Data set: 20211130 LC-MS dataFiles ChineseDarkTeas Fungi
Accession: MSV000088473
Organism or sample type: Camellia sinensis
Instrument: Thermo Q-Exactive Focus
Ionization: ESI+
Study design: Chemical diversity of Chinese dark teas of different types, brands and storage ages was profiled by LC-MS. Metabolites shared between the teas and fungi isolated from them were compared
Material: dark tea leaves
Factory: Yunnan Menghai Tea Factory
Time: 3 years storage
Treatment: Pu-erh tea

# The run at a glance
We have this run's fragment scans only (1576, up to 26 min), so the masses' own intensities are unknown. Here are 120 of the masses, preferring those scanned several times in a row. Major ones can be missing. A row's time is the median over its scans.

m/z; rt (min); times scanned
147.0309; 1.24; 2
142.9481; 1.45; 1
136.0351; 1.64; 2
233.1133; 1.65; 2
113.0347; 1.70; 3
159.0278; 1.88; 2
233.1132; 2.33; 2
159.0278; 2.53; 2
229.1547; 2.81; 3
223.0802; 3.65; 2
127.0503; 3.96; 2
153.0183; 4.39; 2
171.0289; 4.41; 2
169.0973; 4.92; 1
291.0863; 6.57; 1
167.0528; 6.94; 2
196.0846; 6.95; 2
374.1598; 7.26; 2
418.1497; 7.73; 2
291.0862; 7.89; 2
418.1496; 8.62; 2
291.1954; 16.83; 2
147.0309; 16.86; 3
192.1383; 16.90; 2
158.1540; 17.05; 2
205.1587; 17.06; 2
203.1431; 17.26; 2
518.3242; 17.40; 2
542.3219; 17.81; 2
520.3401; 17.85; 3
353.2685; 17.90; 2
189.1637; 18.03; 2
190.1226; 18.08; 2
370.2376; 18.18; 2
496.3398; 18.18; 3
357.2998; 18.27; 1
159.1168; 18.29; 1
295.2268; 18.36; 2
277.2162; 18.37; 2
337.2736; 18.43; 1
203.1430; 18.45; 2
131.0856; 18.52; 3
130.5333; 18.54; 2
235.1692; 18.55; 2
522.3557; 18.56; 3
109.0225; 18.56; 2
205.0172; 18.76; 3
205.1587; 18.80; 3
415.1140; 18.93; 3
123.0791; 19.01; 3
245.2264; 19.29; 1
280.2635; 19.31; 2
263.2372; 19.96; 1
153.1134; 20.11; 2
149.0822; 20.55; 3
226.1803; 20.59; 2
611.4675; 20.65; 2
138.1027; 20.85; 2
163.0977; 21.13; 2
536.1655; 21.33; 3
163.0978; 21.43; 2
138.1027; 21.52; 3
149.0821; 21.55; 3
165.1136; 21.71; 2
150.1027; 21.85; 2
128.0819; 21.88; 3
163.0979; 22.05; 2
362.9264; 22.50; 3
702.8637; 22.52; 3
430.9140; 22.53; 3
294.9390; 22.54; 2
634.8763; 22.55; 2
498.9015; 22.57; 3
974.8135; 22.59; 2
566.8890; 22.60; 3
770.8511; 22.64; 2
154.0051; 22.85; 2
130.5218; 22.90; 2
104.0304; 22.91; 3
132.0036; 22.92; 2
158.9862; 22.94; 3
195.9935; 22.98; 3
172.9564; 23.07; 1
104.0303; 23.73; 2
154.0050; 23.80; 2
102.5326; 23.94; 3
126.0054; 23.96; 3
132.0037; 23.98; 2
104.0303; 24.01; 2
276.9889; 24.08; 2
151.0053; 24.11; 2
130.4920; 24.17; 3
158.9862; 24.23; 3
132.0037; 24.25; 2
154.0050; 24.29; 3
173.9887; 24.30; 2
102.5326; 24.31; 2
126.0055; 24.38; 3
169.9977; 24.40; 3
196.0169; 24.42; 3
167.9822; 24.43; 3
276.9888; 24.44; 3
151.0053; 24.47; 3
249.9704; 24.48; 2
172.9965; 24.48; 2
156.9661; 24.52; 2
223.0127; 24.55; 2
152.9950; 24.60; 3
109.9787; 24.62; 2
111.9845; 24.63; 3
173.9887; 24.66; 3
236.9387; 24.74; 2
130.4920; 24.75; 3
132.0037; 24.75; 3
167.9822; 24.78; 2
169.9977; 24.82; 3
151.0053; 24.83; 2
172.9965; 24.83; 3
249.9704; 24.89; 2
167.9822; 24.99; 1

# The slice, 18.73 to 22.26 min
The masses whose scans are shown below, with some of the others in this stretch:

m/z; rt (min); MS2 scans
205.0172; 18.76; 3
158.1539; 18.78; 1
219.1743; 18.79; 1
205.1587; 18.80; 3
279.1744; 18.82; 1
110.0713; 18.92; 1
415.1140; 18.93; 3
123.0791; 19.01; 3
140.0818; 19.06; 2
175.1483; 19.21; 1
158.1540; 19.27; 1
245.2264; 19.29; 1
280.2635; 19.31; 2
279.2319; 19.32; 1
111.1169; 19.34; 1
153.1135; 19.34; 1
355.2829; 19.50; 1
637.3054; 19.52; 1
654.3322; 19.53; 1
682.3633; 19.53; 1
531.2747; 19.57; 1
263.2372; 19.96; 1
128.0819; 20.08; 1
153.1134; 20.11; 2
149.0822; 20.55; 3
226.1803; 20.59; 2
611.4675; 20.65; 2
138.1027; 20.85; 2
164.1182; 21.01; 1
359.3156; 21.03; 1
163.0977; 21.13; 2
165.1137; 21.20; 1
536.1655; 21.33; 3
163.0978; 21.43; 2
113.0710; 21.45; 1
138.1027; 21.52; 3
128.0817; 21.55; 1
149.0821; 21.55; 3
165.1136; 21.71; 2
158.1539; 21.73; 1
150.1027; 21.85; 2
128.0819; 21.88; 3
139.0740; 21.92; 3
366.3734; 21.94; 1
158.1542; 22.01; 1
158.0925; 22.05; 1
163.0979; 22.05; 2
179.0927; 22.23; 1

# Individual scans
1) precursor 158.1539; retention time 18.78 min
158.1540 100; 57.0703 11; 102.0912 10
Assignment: Ion C9H20NO+, likely [M+H]+ of C9H19NO; structure open. A better scan would help confirm this.
Assigned peaks: 158.1540: C9H20NO+ precursor; 102.0912: C5H12NO+ (C4H8 lost); 57.0703: C4H9+

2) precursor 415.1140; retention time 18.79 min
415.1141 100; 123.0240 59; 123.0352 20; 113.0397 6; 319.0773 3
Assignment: Ion C26H17F2O3+, likely [M+H]+ of C26H16F2O3; structure open. Class: Benzene and substituted derivatives.
Assigned peaks: 415.1141: C26H17F2O3+ precursor; 319.0773: C20H12FO3+ (C6H5F lost)
Possible structures for C26H16F2O3 [M+H]+ (probability): O=C(c1ccc(F)cc1)c1ccc(Oc2ccc(C(=O)c3ccc(F)cc3)cc2)cc1 0.49; O=C(c1ccc(Oc2ccc(C(=O)c3cccc(F)c3)cc2)cc1)c1cccc(F)c1 0.05; something else 0.46

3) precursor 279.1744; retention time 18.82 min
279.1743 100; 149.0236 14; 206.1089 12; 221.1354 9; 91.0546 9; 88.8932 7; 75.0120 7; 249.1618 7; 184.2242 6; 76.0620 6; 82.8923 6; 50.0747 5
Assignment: Composition C20H23O+; not identified further. May be an in-source fragment.

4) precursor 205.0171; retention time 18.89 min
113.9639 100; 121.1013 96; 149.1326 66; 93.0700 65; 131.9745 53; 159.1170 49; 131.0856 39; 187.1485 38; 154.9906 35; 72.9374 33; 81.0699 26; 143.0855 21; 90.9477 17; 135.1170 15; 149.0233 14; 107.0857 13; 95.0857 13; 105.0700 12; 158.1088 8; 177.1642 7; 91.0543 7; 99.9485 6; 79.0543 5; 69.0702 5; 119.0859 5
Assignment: Likely iron adduct ion: FeC7H9N4+. A better scan would help confirm this.

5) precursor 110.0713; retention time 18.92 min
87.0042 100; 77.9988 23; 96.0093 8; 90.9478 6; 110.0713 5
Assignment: Tentative composition C5H8N3+. A better scan would help confirm this. Much of the strong signal is not assigned to this ion.

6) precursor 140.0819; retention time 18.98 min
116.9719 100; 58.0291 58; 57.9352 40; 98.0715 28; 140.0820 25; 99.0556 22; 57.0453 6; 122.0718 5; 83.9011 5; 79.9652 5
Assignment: Ion C6H10N3O+, likely [M+H]+ of C6H9N3O; structure open. Much of the strong signal is not assigned to this ion.

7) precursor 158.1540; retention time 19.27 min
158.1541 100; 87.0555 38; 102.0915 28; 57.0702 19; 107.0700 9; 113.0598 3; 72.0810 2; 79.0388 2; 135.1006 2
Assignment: Ion C9H20NO+, likely [M+H]+ of C9H19NO; structure open.
Assigned peaks: 158.1541: C9H20NO+ precursor; 102.0915: C5H12NO+ (C4H8 lost); 72.0810: C4H10N+ (C5H10O lost); 57.0702: C4H9+

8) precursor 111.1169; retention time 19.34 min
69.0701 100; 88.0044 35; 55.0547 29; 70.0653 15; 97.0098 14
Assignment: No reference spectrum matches. No formula scored well. Neutral losses: C3H6 to 69.0701, C4H8 to 55.0547. Fragments with one fitting formula: 69.0701 C5H9+, 55.0547 C4H7+.

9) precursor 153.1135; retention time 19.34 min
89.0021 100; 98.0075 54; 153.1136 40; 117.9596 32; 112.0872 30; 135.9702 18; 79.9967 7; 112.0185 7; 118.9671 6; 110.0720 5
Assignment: Composition C7H13N4+; not identified further. A better scan would help confirm this. Much of the strong signal is not assigned to this ion.

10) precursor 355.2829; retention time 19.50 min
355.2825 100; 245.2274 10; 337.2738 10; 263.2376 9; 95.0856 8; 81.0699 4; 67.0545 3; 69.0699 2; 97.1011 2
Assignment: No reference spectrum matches. No formula scored well. Neutral losses: H2O to 337.2738. Fragments with one fitting formula: 97.1011 C7H13+, 95.0856 C7H11+, 81.0699 C6H9+, 69.0699 C5H9+, 67.0545 C5H7+.

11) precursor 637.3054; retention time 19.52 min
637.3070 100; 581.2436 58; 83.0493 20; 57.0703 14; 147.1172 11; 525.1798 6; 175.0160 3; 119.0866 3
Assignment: Tentative composition C33H51O8P2+. This ion alone may not settle the call.
Assigned peaks: 637.3070: C33H51O8P2+ precursor; 581.2436: C29H43O8P2+ (C4H8 lost); 525.1798: C25H35O8P2+; 175.0160: C6H8O4P+; 147.1172: C11H15+; 119.0866: C9H11+; 83.0493: C5H7O+; 57.0703: C4H9+

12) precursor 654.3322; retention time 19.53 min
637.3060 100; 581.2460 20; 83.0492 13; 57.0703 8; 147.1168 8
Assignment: [M+NH4]+ of C33H50O8P2; best candidate, uncertain: CC(C)(C)c1ccc(OP2(=O)OCC3(CO2)COP(=O)(Oc2ccc(C(C)(C)C)cc2C(C)(C)C)OC3)c(C(C)(C)C)c1.
Assigned peaks: 637.3060: C33H51O8P2+ (NH3 lost); 147.1168: C11H15+; 83.0492: C5H7O+; 57.0703: C4H9+
Possible structures for C33H50O8P2 [M+NH4]+ (probability): CC(C)(C)c1ccc(OP2(=O)OCC3(CO2)COP(=O)(Oc2ccc(C(C)(C)C)cc2C(C)(C)C)OC3)c(C(C)(C)C)c1 0.58; something else 0.42

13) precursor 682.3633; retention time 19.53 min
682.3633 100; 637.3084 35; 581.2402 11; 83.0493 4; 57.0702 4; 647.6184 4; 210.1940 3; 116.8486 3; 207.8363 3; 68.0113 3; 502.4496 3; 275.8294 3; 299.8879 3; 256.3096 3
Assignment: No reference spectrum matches. No formula scored well. Fragments with one fitting formula: 83.0493 C5H7O+, 57.0702 C4H9+.

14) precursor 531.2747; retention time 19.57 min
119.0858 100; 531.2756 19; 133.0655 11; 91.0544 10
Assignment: Tentative composition C33H39O6+. This ion alone may not settle the call.
Assigned peaks: 531.2756: C33H39O6+ precursor; 133.0655: C9H9O+; 119.0858: C9H11+; 91.0544: C7H7+

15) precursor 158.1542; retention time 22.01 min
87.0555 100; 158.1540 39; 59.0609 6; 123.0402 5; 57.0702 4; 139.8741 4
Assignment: Composition C9H20NO+; not identified further. A better scan would help confirm this. Much of the strong signal is not assigned to this ion.

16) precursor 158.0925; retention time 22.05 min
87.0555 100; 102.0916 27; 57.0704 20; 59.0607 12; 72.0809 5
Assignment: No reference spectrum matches. Formula candidates: C6H12N3O2+ 0.83. The first would be C6H11N3O2 as [M+H]+. Under C6H12N3O2+: fragments: 102.0916 C5H12NO+, 87.0555 C3H7N2O+, 72.0809 C4H10N+, 59.0607 C2H7N2+, 57.0704 C4H9+.

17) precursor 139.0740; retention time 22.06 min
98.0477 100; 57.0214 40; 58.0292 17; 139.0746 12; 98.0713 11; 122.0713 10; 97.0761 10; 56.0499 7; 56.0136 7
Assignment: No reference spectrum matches. No formula scored well. Fragments with one fitting formula: 122.0713 C6H8N3+, 98.0713 C4H8N3+, 97.0761 C5H9N2+.

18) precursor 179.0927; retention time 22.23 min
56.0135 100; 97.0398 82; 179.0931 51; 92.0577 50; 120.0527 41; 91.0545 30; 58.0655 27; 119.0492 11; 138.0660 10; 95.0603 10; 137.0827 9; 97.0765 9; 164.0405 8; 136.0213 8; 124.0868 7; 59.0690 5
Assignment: Composition C8H11N4O+; not identified further. A better scan would help confirm this.
Assigned peaks: 179.0931: C8H11N4O+ precursor; 138.0660: C6H8N3O+ (C2H3N lost); 137.0827: C6H9N4+ (C2H2O lost); 124.0868: C6H10N3+ (C2HNO lost); 97.0765: C5H9N2+ (C3H2N2O lost); 97.0398: C4H5N2O+ (C4H6N2 lost); 95.0603: C5H7N2+ (C3H4N2O lost); 58.0655: C3H8N+; 56.0135: C2H2NO+

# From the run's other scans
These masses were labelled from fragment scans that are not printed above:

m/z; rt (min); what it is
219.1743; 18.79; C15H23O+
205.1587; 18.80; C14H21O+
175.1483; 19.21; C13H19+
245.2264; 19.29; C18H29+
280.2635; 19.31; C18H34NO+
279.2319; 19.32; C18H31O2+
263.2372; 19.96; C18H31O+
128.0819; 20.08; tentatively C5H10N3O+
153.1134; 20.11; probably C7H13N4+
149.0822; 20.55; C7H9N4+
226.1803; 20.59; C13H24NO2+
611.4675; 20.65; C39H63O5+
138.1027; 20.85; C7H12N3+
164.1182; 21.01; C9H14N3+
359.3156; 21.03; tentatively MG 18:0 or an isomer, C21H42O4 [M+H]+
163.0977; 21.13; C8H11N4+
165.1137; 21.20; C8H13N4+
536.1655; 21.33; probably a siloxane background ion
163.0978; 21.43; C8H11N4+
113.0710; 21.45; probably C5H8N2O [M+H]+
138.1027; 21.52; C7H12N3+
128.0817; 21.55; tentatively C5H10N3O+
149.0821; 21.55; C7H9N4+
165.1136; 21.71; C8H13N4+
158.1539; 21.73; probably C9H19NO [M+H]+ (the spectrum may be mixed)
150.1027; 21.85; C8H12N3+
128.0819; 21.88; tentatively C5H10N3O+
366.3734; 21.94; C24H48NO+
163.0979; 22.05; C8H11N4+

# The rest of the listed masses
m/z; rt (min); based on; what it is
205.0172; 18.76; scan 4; probably an iron adduct ion
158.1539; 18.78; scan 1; probably C9H19NO [M+H]+
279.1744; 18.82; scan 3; probably C20H23O+
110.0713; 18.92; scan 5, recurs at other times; tentatively C5H8N3+ (the spectrum may be mixed) (perhaps background, or a peak's tail)
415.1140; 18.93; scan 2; probably C26H16F2O3 [M+H]+
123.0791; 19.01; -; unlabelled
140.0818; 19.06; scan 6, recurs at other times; probably C6H9N3O [M+H]+ (the spectrum may be mixed) (perhaps background, or a peak's tail)
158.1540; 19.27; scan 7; probably C9H19NO [M+H]+
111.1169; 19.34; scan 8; unlabelled
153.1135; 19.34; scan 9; probably C7H13N4+ (the spectrum may be mixed)
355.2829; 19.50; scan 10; unlabelled
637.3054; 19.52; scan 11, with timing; probably [M+H]+ of the molecule that gives 654.3322 (C33H50O8P2), usually a lab contaminant
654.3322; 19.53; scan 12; tentatively CC(C)(C)c1ccc(OP2(=O)OCC3(CO2)COP(=O)(Oc2ccc(C(C)(C)C)cc2C(C)(C)C)OC3)c(C(C)(C)C)c1, C33H50O8P2 [M+NH4]+, usually a lab contaminant
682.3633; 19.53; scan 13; unlabelled
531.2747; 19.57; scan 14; tentatively C33H39O6+
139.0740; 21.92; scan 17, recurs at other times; unlabelled (perhaps background, or a peak's tail)
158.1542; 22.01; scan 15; probably C9H20NO+ (the spectrum may be mixed)
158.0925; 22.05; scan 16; unlabelled
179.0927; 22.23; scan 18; probably C8H11N4O+

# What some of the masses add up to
- At 19.53 min, 2 masses probably come from one molecule, tentatively CC(C)(C)c1ccc(OP2(=O)OCC3(CO2)COP(=O)(Oc2ccc(C(C)(C)C)cc2C(C)(C)C)OC3)c(C(C)(C)C)c1 (C33H50O8P2), usually a lab contaminant: 654.3322 [M+NH4]+ and 637.3054 [M+H]+.